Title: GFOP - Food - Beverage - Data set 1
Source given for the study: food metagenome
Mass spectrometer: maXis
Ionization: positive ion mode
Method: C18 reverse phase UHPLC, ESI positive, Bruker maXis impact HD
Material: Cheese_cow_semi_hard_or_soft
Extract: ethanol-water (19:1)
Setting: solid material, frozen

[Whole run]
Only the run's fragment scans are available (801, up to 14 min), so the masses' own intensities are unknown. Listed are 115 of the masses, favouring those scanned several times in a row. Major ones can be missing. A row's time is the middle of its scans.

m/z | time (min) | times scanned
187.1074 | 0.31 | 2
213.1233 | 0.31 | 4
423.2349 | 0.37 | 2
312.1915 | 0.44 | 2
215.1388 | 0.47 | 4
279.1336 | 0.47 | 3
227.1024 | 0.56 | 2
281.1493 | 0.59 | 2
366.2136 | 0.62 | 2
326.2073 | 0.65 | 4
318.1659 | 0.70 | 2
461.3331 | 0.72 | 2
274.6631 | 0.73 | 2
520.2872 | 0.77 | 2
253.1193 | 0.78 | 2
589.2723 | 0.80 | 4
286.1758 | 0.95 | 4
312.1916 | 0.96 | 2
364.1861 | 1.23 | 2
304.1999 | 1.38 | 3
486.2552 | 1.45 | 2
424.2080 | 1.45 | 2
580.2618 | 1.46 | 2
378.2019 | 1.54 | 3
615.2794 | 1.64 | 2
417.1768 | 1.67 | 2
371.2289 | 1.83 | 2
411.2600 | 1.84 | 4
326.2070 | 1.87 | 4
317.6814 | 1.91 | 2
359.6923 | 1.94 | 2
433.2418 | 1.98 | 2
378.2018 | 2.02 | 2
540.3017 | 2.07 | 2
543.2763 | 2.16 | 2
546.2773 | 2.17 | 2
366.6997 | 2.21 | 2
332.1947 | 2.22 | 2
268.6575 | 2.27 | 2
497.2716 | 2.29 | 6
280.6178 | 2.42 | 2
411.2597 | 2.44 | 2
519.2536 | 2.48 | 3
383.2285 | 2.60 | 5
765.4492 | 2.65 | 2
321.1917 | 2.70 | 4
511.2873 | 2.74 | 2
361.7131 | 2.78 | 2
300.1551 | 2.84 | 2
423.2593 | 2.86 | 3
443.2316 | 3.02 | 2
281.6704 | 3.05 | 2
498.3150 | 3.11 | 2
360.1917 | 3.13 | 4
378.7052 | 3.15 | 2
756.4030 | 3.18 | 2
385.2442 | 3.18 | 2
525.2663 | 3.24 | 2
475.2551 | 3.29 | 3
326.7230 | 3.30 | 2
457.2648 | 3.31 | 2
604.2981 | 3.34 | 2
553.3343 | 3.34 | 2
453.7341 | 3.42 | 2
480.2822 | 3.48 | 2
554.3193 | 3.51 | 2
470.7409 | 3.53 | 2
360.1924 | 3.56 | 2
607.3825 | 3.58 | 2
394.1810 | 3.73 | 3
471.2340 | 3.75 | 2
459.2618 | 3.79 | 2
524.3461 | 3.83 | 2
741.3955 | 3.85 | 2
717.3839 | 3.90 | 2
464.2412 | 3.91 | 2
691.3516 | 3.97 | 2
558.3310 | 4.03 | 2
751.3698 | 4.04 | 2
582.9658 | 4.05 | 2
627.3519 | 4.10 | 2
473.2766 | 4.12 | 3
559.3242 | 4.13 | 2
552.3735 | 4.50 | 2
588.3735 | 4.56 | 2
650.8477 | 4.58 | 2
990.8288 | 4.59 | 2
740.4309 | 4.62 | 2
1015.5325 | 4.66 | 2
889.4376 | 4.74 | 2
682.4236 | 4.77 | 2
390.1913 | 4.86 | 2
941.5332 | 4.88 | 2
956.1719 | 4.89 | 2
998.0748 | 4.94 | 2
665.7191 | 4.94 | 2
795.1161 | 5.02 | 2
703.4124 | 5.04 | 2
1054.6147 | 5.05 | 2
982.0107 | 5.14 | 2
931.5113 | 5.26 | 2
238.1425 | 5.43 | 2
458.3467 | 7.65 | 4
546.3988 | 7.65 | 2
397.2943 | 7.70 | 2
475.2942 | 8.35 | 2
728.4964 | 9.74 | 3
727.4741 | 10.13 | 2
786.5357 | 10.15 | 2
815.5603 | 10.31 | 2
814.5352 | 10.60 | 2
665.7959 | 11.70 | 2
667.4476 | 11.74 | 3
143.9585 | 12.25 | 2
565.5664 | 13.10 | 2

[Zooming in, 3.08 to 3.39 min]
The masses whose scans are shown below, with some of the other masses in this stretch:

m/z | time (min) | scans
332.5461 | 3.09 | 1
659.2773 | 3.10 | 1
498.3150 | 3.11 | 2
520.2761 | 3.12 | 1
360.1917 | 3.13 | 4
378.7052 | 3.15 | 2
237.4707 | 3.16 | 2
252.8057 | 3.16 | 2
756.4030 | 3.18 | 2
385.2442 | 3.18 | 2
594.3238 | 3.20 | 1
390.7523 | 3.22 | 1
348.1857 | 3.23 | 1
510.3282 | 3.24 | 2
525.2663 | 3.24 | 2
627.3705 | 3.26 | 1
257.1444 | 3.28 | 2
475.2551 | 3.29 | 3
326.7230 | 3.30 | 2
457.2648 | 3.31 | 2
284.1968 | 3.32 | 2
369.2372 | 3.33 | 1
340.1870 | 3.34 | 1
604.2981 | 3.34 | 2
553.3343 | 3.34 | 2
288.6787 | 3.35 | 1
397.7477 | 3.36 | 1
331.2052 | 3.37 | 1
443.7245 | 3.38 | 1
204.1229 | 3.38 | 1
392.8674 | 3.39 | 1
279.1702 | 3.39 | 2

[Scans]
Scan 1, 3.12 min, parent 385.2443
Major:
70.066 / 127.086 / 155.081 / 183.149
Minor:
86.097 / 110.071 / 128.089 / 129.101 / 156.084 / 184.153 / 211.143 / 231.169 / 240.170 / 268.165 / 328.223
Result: C18H33N4O5+; most likely C18H32N4O5 as [M+H]+. No structure assigned. Class: Polypeptides.
Candidates for C18H32N4O5 [M+H]+, with the chance of each: CCC(C)C(NC(=O)C1CCCN1C(=O)CN)C(=O)NC(C(=O)O)C(C)C (in silico) (0.13); CC(C)CC(NC(=O)C1CCCN1C(=O)CN)C(=O)NC(C(=O)O)C(C)C (in silico) (0.03); other (0.84)
Peak formulas, by exact mass: 86.097 = C5H12N+; 127.086 = C6H11N2O+; 155.081 = C7H11N2O2+; 183.149 = C10H19N2O+; 240.170 = C12H22N3O2+ (C6H11NO3 lost); 268.165 = C13H22N3O3+ (C5H11NO2 lost)

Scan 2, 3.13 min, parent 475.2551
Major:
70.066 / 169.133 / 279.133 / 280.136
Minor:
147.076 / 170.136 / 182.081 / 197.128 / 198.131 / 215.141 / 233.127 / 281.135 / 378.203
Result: C24H35N4O6+; most likely C24H34N4O6 as [M+H]+. No structure assigned.
Candidates for C24H34N4O6 [M+H]+, with the chance of each: CC(C)C(NC(=O)C1CCCN1)C(=O)N1CCCC1C(=O)NC(Cc1ccc(O)cc1)C(=O)O (in silico) (0.17); other (0.83)
Peak formulas, by exact mass: 169.133 = C9H17N2O+; 197.128 = C10H17N2O2+; 279.133 = C14H19N2O4+ (C10H16N2O2 lost)

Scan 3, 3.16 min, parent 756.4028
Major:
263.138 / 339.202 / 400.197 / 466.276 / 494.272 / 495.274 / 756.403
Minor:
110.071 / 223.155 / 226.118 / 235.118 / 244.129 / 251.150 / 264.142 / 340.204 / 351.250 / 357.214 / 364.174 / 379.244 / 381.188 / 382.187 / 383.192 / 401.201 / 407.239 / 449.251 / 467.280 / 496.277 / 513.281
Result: C36H54N9O9+; most likely C36H53N9O9 as [M+H]+. No structure assigned.
Candidates for C36H53N9O9 [M+H]+, with the chance of each: CCC(C)C(NC(=O)C(CCCCN)NC(=O)C(N)CC(=O)O)C(=O)NC(Cc1cnc[nH]1)C(=O)N1CCCC1C(=O)NC(Cc1ccccc1)C(=O)O (0.35); CC(C)CC(NC(=O)C(CCCCN)NC(=O)C(N)CC(=O)O)C(=O)NC(Cc1cnc[nH]1)C(=O)N1CCCC1C(=O)NC(Cc1ccccc1)C(=O)O (in silico) (0.03); other (0.62)
Peak formulas, by exact mass: 110.071 = C5H8N3+; 244.129 = C10H18N3O4+; 251.150 = C12H19N4O2+; 263.138 = C14H19N2O3+; 381.188 = C16H25N6O5+; 382.187 = C20H24N5O3+; 494.272 = C22H36N7O6+; 756.403 = C36H54N9O9+ precursor

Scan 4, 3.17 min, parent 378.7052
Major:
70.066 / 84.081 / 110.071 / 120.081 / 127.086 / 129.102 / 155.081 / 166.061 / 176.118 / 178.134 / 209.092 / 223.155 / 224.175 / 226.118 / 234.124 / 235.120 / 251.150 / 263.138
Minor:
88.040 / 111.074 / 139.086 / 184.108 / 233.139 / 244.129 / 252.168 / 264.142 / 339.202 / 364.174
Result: Low-mass fragments fit 155.081 C7H11N2O2+, 139.086 C7H11N2O+, 129.102 C6H13N2O+, 127.086 C6H11N2O+, 110.071 C5H8N3+. Often a marker: 110.071 (histidine immonium); isomers are possible.

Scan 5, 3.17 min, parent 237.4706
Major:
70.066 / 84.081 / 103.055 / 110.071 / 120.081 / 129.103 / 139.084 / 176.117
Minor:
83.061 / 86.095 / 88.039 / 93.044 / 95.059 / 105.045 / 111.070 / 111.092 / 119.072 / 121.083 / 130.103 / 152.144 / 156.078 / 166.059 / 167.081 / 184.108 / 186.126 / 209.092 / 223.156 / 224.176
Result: No annotation.

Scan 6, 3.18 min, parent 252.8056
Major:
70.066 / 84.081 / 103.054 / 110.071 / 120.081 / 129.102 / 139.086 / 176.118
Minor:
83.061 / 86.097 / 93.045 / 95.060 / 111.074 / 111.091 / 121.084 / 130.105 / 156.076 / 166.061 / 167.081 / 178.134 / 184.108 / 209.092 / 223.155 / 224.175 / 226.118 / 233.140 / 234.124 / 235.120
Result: Unknown.

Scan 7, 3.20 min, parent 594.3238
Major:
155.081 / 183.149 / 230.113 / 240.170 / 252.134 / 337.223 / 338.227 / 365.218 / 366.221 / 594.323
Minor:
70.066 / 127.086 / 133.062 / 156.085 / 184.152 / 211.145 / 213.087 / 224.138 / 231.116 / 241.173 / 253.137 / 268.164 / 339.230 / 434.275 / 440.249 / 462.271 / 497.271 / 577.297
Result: Tentatively CCC(C)C(NC(=O)C1CCCN1C(=O)CNC(=O)C1CCCN1)C(=O)N1CCCC1C(=O)NC(CC(N)=O)C(=O)O or a related isomer (C27H43N7O8, [M+H]+).
Peak formulas, by exact mass: 127.086 = C6H11N2O+; 155.081 = C7H11N2O2+; 183.149 = C10H19N2O+; 224.138 = C11H18N3O2+; 230.113 = C9H16N3O4+; 240.170 = C12H22N3O2+; 252.134 = C12H18N3O3+; 268.164 = C13H22N3O3+; 462.271 = C23H36N5O5+ (C4H8N2O3 lost); 577.297 = C27H41N6O8+ (NH3 lost); 594.323 = C27H44N7O8+ precursor

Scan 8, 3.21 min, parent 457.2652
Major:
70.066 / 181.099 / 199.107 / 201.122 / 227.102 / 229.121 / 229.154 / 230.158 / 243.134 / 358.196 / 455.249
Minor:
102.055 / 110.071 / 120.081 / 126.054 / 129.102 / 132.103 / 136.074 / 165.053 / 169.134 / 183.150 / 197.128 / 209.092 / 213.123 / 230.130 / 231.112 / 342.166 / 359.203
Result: Tentatively CCC(C)C(NC(=O)C1CCCN1C(=O)C(CCC(=O)O)NC(=O)C(N)C(C)C)C(=O)O or a related isomer (C21H36N4O7, [M+H]+).
Candidates for C21H36N4O7 [M+H]+, with the chance of each: CCC(C)C(NC(=O)C1CCCN1C(=O)C(CCC(=O)O)NC(=O)C(N)C(C)C)C(=O)O (0.18); other (0.82)
Peak formulas, by exact mass: 70.066 = C4H8N+; 102.055 = C4H8NO2+; 126.054 = C6H8NO2+; 129.102 = C6H13N2O+; 132.103 = C6H14NO2+; 183.150 = C10H19N2O+; 197.128 = C10H17N2O2+; 199.107 = C9H15N2O3+; 209.092 = C10H13N2O3+; 213.123 = C10H17N2O3+; 227.102 = C10H15N2O4+; 229.121 = C13H15N3O+•; 229.154 = C11H21N2O3+; 231.112 = C13H15N2O2+; 243.134 = C11H19N2O4+; 342.166 = C15H24N3O6+ (C6H13NO lost); 358.196 = C16H28N3O6+ (C5H9NO lost)

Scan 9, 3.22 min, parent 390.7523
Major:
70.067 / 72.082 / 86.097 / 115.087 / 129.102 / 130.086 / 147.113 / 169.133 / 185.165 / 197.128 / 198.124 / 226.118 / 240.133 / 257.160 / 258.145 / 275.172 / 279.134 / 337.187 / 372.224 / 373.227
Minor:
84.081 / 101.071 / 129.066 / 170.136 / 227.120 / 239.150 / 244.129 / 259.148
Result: Low-mass fragments fit 169.133 C9H17N2O+, 147.113 C6H15N2O2+, 130.086 C6H12NO2+, 129.102 C6H13N2O+, 129.066 C5H9N2O2+, 115.087 C5H11N2O+, 101.071 C4H9N2O+, 84.081 C5H10N+.

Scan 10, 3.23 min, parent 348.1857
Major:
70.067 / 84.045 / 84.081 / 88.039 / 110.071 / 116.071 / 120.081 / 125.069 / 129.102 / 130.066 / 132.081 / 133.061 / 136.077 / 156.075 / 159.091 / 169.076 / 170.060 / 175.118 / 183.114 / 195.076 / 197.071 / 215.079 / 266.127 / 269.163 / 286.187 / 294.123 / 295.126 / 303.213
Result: Low-mass fragments fit 159.091 C10H11N2+, 132.081 C9H10N+, 129.102 C6H13N2O+, 116.071 C5H10NO2+, 110.071 C5H8N3+, 88.039 C3H6NO2+, 84.081 C5H10N+. Often a marker: 159.091 (tryptophan immonium), 110.071 (histidine immonium), 84.081 (lysine or pipecolate immonium); isomers are possible.

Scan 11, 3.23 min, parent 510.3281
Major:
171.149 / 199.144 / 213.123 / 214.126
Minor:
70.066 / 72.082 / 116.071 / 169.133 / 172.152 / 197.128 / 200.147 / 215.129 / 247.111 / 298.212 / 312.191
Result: [M+H]+ of C25H43N5O6; probably CC(C)C(N)C(=O)NC(C(=O)NC(C(=O)N1CCCC1C(=O)N1CCCC1C(=O)O)C(C)C)C(C)C or a near isomer. Class: Polypeptides.
Peak formulas, by exact mass: 116.071 = C5H10NO2+; 171.149 = C9H19N2O+; 197.128 = C10H17N2O2+; 199.144 = C10H19N2O2+; 213.123 = C10H17N2O3+

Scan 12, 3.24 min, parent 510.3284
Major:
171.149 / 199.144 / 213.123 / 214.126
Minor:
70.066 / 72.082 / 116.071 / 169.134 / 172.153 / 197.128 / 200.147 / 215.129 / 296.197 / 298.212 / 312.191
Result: [M+H]+ of C25H43N5O6; probably CC(C)C(N)C(=O)NC(C(=O)NC(C(=O)N1CCCC1C(=O)N1CCCC1C(=O)O)C(C)C)C(C)C or a near isomer. Class: Polypeptides.
Peak formulas, by exact mass: 116.071 = C5H10NO2+; 171.149 = C9H19N2O+; 197.128 = C10H17N2O2+; 199.144 = C10H19N2O2+; 213.123 = C10H17N2O3+

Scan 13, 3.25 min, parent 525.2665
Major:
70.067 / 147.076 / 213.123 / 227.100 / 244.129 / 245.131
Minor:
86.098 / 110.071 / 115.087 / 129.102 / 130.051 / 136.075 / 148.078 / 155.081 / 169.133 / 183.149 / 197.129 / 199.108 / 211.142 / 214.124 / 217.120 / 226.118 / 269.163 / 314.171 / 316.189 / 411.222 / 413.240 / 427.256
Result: C23H37N6O8+; most likely C23H36N6O8 as [M+H]+. No structure assigned. Class: Polypeptides.
Candidates for C23H36N6O8 [M+H]+, with the chance of each: CC(C)CC(NC(=O)CNC(=O)C1CCC(=O)N1)C(=O)N1CCCC1C(=O)NC(CCC(N)=O)C(=O)O (in silico) (0.09); CCC(C)C(NC(=O)CNC(=O)C1CCC(=O)N1)C(=O)N1CCCC1C(=O)NC(CCC(N)=O)C(=O)O (in silico) (0.04); other (0.87)
Peak formulas, by exact mass: 147.076 = C5H11N2O3+; 183.149 = C10H19N2O+; 213.123 = C10H17N2O3+; 244.129 = C10H18N3O4+; 314.171 = C14H24N3O5+

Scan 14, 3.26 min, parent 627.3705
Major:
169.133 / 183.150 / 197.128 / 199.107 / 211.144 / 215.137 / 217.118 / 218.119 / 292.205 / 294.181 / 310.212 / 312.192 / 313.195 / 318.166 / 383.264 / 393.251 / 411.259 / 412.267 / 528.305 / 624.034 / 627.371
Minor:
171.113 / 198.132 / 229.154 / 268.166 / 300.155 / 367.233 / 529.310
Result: Tentatively CCC(C)C(NC(=O)C1CCCN1C(=O)C(N)C(C)C)C(=O)NC(C(=O)N1CCCC1C(=O)NC(C(=O)O)C(C)O)C(C)O or a related isomer (C29H50N6O9, [M+H]+). Class: Polypeptides.
Candidates for C29H50N6O9 [M+H]+, with the chance of each: CCC(C)C(NC(=O)C1CCCN1C(=O)C(N)C(C)C)C(=O)NC(C(=O)N1CCCC1C(=O)NC(C(=O)O)C(C)O)C(C)O (0.38); CC(C)CC(NC(=O)C1CCCN1C(=O)C(N)C(C)C)C(=O)NC(C(=O)N1CCCC1C(=O)NC(C(=O)O)C(C)O)C(C)O (in silico) (0.04); other (0.58)
Peak formulas, by exact mass: 169.133 = C9H17N2O+; 171.113 = C8H15N2O2+; 183.150 = C10H19N2O+; 197.128 = C10H17N2O2+; 199.107 = C9H15N2O3+; 211.144 = C11H19N2O2+; 229.154 = C11H21N2O3+; 268.166 = C13H22N3O3+; 292.205 = C21H26N+; 294.181 = C15H24N3O3+; 300.155 = C13H22N3O5+; 310.212 = C16H28N3O3+; 312.192 = C15H26N3O4+; 318.166 = C13H24N3O6+; 627.371 = C29H51N6O9+ precursor

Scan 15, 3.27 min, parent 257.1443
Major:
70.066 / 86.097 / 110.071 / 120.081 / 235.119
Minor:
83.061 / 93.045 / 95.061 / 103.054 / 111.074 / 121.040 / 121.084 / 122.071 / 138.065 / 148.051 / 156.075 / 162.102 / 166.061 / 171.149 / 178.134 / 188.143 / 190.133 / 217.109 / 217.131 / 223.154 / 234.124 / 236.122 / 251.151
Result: Low-mass fragments fit 110.071 C5H8N3+, 93.045 C5H5N2+. Often a marker: 110.071 (histidine immonium); isomers are possible.

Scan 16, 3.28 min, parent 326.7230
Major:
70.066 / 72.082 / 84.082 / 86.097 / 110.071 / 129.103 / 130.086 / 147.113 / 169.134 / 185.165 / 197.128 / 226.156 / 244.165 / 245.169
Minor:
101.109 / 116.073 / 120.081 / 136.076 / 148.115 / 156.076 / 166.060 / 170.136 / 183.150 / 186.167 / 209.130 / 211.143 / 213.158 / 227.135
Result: Low-mass fragments fit 110.071 C5H8N3+. Often a marker: 110.071 (histidine immonium); isomers are possible.

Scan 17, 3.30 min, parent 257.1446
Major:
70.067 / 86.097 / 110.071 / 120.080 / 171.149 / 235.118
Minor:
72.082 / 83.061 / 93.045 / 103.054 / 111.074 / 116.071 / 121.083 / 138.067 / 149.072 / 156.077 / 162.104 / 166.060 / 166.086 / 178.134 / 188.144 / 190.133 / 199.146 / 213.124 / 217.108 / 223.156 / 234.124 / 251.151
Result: Low-mass fragments fit 171.149 C9H19N2O+, 110.071 C5H8N3+, 93.045 C5H5N2+, 83.061 C4H7N2+. Often a marker: 110.071 (histidine immonium); isomers are possible.

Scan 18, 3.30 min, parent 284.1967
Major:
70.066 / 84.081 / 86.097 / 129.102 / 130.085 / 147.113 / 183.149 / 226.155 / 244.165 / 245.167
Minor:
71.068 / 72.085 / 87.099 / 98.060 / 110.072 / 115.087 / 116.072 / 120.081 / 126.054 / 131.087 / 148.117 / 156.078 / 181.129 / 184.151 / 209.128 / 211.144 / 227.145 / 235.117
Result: C14H26N3O3+; most likely C14H25N3O3 as [M+H]+. No structure assigned. Class: Carboxylic acids and derivatives.
Peak formulas, by exact mass: 84.081 = C5H10N+; 86.097 = C5H12N+ (C9H14N2O3 lost); 110.072 = C5H8N3+ (C9H18O3 lost); 115.087 = C5H11N2O+ (C9H15NO2 lost); 129.102 = C6H13N2O+ (C8H13NO2 lost); 130.085 = C6H12NO2+ (C8H14N2O lost); 147.113 = C6H15N2O2+ (C8H11NO lost); 183.149 = C10H19N2O+ (C4H7NO2 lost); 209.128 = C11H17N2O2+ (C3H9NO lost); 211.144 = C11H19N2O2+ (C3H7NO lost); 226.155 = C11H20N3O2+ (C3H6O lost); 244.165 = C11H22N3O3+ (C3H4 lost)

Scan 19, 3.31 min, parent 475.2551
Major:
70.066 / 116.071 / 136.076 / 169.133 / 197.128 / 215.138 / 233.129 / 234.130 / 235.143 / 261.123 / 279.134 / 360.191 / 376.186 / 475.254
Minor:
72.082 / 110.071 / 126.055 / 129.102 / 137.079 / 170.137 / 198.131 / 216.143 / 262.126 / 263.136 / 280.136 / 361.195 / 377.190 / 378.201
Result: C24H35N4O6+; most likely C24H34N4O6 as [M+H]+. No structure assigned. Class: Polypeptides.
Candidates for C24H34N4O6 [M+H]+, with the chance of each: CC(C)C(N)C(=O)N1CCCC1C(=O)NC(Cc1ccc(O)cc1)C(=O)N1CCCC1C(=O)O (in silico) (0.23); other (0.77)
Peak formulas, by exact mass: 72.082 = C4H10N+; 116.071 = C5H10NO2+; 126.055 = C6H8NO2+; 129.102 = C6H13N2O+; 136.076 = C8H10NO+; 169.133 = C9H17N2O+; 197.128 = C10H17N2O2+; 215.138 = C10H19N2O3+; 233.129 = C13H17N2O2+; 235.143 = C13H19N2O2+; 261.123 = C14H17N2O3+; 279.134 = C14H19N2O4+ (C10H16N2O2 lost); 360.191 = C19H26N3O4+ (C5H9NO2 lost); 376.186 = C19H26N3O5+ (C5H9NO lost); 475.254 = C24H35N4O6+ precursor

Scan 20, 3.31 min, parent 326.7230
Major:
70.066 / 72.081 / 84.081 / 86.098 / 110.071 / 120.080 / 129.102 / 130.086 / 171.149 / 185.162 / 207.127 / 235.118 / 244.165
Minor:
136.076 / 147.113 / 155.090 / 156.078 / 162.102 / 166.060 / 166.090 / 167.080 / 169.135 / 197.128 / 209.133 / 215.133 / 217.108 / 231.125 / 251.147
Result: Low-mass fragments fit 110.071 C5H8N3+, 84.081 C5H10N+, 72.081 C4H10N+, 70.066 C4H8N+. Often a marker: 110.071 (histidine immonium), 84.081 (lysine or pipecolate immonium), 70.066 (proline immonium); isomers are possible.

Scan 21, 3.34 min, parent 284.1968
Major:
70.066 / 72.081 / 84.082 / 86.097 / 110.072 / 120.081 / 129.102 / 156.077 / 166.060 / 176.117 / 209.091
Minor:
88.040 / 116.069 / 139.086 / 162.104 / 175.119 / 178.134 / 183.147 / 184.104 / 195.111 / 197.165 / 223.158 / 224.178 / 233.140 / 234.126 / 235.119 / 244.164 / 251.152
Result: C14H26N3O3+; most likely C14H25N3O3 as [M+H]+. No structure assigned. Class: Carboxylic acids and derivatives. This scan alone may not settle the call.
Peak formulas, by exact mass: 70.066 = C4H8N+; 72.081 = C4H10N+; 86.097 = C5H12N+ (C9H14N2O3 lost); 88.040 = C3H6NO2+ (C11H20N2O lost); 110.072 = C5H8N3+ (C9H18O3 lost); 129.102 = C6H13N2O+ (C8H13NO2 lost); 139.086 = C7H11N2O+ (C7H15NO2 lost); 156.077 = C6H10N3O2+ (C8H16O lost); 178.134 = C10H16N3+ (C4H10O3 lost); 197.165 = C11H21N2O+ (C3H5NO2 lost)

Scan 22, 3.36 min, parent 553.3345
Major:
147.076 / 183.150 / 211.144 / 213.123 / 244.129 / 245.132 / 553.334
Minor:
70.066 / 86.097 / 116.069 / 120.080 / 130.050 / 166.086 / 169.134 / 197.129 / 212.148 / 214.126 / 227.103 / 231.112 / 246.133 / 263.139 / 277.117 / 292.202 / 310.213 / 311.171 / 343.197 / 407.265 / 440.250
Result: Tentatively CC(C)CC(N)C(=O)N1CCCC1C(=O)NC(C(=O)N1CCCC1C(=O)NC(CCC(N)=O)C(=O)O)C(C)C or a related isomer (C26H44N6O7, [M+H]+).
Peak formulas, by exact mass: 147.076 = C5H11N2O3+; 183.150 = C10H19N2O+; 211.144 = C11H19N2O2+; 213.123 = C10H17N2O3+; 244.129 = C10H18N3O4+; 310.213 = C16H28N3O3+; 553.334 = C26H45N6O7+ precursor

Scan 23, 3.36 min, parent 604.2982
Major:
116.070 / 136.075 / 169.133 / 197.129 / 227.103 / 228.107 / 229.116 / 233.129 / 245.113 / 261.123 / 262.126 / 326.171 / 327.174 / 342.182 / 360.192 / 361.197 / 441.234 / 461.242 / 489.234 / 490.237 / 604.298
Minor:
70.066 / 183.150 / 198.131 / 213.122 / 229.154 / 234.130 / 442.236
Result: [M+H]+ of C29H41N5O9; probably beta-casochemotide-1, CC(C)C(NC(=O)C1CCCN1C(=O)C(N)Cc1ccc(O)cc1)C(=O)NC(CCC(=O)O)C(=O)N1CCCC1C(=O)O or a near isomer. Class: Polypeptides.
Peak formulas, by exact mass: 70.066 = C4H8N+; 116.070 = C5H10NO2+; 136.075 = C8H10NO+; 169.133 = C9H17N2O+; 197.129 = C10H17N2O2+; 227.103 = C10H15N2O4+; 229.116 = C8H15N5O3+•; 229.154 = C11H21N2O3+; 233.129 = C13H17N2O2+; 245.113 = C10H17N2O5+; 261.123 = C14H17N2O3+; 326.171 = C15H24N3O5+; 360.192 = C19H26N3O4+; 441.234 = C20H33N4O7+ (C9H9NO2 lost); 489.234 = C24H33N4O7+ (C5H9NO2 lost); 604.298 = C29H42N5O9+ precursor

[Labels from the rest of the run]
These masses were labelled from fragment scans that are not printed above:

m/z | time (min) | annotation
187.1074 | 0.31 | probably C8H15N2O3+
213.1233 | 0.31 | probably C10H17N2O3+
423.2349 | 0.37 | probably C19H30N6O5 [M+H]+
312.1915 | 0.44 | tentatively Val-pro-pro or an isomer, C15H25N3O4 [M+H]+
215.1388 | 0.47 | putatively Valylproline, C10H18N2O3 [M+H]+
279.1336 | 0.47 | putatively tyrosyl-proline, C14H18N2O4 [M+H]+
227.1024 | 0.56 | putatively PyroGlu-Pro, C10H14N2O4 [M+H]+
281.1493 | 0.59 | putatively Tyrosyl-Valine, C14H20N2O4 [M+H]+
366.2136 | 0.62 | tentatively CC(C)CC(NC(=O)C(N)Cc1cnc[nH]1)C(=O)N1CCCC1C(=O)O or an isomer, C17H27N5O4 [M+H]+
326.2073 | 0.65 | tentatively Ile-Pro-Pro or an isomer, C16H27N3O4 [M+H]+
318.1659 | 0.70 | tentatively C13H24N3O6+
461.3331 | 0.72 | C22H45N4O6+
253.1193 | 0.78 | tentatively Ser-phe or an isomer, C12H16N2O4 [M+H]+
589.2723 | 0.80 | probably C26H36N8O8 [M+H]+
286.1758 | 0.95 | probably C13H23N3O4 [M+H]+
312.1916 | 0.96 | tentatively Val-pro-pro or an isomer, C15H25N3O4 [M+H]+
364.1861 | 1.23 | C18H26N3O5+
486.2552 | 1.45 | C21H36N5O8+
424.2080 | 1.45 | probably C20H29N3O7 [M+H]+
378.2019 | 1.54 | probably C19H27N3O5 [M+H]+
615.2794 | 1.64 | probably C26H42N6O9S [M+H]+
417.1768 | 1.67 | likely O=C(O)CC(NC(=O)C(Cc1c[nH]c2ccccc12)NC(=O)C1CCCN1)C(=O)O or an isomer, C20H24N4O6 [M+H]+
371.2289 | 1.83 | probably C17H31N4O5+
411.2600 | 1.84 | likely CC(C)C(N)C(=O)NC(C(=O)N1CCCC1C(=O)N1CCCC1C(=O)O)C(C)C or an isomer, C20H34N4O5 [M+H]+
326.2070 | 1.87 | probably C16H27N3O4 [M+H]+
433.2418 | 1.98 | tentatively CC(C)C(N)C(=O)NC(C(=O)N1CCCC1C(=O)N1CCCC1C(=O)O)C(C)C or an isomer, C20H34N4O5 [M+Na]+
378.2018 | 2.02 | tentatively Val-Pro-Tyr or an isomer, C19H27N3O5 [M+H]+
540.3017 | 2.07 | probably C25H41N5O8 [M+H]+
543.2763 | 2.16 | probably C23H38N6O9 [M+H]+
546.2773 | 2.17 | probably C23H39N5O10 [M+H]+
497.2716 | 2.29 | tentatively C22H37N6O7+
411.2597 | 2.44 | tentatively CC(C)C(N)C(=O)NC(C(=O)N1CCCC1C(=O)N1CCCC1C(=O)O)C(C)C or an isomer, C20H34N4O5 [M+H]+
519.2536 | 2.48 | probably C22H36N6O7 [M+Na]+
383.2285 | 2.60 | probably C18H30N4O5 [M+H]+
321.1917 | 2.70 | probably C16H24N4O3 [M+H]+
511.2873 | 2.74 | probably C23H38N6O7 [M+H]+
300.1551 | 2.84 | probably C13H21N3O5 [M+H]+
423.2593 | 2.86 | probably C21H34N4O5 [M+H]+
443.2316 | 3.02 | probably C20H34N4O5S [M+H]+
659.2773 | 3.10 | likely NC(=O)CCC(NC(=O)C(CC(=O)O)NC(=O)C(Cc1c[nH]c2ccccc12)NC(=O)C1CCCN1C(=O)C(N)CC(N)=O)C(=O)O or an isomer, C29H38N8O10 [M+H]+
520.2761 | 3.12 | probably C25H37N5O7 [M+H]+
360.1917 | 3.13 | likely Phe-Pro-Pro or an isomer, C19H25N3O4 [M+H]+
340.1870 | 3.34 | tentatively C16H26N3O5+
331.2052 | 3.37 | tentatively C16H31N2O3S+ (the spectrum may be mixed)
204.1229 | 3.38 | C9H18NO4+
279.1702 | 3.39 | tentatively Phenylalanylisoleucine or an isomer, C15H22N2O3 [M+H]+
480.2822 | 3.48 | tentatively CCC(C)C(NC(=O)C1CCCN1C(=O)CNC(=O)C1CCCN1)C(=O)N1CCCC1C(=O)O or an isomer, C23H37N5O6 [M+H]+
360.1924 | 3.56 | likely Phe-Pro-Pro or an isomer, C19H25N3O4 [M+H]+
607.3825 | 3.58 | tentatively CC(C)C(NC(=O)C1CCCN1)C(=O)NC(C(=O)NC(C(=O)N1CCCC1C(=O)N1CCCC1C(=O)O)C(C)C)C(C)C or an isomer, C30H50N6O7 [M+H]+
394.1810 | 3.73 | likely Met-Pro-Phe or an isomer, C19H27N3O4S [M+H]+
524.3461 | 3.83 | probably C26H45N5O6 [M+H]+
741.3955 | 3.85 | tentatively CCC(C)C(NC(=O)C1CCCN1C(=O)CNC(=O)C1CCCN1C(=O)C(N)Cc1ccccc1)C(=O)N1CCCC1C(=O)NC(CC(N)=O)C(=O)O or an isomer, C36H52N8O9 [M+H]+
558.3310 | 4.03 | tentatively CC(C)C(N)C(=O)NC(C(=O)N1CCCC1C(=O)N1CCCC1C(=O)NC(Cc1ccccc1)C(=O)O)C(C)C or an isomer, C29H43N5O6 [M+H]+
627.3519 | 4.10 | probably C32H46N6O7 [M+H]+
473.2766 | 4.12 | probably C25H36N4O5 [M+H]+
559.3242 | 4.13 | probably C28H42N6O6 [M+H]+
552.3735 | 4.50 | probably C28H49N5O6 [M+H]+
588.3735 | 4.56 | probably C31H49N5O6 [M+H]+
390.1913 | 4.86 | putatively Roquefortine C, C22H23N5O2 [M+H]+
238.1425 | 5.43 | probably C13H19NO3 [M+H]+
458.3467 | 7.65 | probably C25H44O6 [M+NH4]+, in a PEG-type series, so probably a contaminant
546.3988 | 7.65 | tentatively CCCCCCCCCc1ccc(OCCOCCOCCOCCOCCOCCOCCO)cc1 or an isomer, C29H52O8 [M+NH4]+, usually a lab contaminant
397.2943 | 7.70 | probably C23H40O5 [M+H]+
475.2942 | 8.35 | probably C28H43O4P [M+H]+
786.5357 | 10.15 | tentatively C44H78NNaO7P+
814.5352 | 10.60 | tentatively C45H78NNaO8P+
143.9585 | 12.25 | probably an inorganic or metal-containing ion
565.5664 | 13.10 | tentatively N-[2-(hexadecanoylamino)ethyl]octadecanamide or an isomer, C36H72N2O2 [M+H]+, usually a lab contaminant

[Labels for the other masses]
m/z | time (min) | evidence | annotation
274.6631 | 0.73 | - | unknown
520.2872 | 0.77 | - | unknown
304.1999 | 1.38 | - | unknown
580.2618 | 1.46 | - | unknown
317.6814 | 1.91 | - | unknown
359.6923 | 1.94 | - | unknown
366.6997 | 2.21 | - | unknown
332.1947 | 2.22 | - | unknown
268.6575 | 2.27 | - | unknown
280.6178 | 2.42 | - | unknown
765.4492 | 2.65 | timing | probably [2M+H]+ of the molecule that gives 383.2285 (C18H30N4O5)
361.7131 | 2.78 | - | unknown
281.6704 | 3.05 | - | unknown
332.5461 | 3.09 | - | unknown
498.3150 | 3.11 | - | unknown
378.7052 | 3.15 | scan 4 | unknown
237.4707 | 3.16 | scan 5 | unknown
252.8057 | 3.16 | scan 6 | unknown
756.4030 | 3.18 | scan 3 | probably C36H53N9O9 [M+H]+
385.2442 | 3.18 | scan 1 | probably C18H32N4O5 [M+H]+
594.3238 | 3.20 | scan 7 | tentatively CCC(C)C(NC(=O)C1CCCN1C(=O)CNC(=O)C1CCCN1)C(=O)N1CCCC1C(=O)NC(CC(N)=O)C(=O)O or an isomer, C27H43N7O8 [M+H]+
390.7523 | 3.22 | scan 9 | unknown
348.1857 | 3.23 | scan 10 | unknown
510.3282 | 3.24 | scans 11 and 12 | likely CC(C)C(N)C(=O)NC(C(=O)NC(C(=O)N1CCCC1C(=O)N1CCCC1C(=O)O)C(C)C)C(C)C or an isomer, C25H43N5O6 [M+H]+
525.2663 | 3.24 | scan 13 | probably C23H36N6O8 [M+H]+
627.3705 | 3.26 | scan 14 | tentatively CCC(C)C(NC(=O)C1CCCN1C(=O)C(N)C(C)C)C(=O)NC(C(=O)N1CCCC1C(=O)NC(C(=O)O)C(C)O)C(C)O or an isomer, C29H50N6O9 [M+H]+
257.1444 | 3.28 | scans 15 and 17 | unknown
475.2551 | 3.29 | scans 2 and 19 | probably C24H34N4O6 [M+H]+
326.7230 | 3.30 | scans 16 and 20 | unknown
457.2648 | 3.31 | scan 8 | tentatively CCC(C)C(NC(=O)C1CCCN1C(=O)C(CCC(=O)O)NC(=O)C(N)C(C)C)C(=O)O or an isomer, C21H36N4O7 [M+H]+
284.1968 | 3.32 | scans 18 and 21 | probably C14H25N3O3 [M+H]+
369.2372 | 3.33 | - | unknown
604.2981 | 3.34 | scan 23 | likely beta-casochemotide-1 or an isomer, C29H41N5O9 [M+H]+
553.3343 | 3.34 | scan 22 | tentatively CC(C)CC(N)C(=O)N1CCCC1C(=O)NC(C(=O)N1CCCC1C(=O)NC(CCC(N)=O)C(=O)O)C(C)C or an isomer, C26H44N6O7 [M+H]+
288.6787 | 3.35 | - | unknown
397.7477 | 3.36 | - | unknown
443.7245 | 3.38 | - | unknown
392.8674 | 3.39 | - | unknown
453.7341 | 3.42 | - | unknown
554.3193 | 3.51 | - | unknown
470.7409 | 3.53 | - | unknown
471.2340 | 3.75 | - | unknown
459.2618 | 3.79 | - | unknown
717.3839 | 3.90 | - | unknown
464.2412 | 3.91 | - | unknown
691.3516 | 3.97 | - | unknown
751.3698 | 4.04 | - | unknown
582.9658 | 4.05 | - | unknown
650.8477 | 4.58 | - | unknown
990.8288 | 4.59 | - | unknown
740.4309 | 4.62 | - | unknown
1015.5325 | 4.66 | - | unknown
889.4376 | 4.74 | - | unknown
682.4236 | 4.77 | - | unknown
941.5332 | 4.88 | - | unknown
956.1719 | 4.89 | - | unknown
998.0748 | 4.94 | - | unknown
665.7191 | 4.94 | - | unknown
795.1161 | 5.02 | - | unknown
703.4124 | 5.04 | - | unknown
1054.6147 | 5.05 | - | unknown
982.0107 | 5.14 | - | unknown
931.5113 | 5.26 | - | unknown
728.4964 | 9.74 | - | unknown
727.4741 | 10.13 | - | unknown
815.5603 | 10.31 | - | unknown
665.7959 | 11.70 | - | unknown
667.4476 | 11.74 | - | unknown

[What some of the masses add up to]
- At 2.60 min, 2 masses probably come from one molecule, C18H30N4O5: 383.2285 [M+H]+ and 765.4492 [2M+H]+.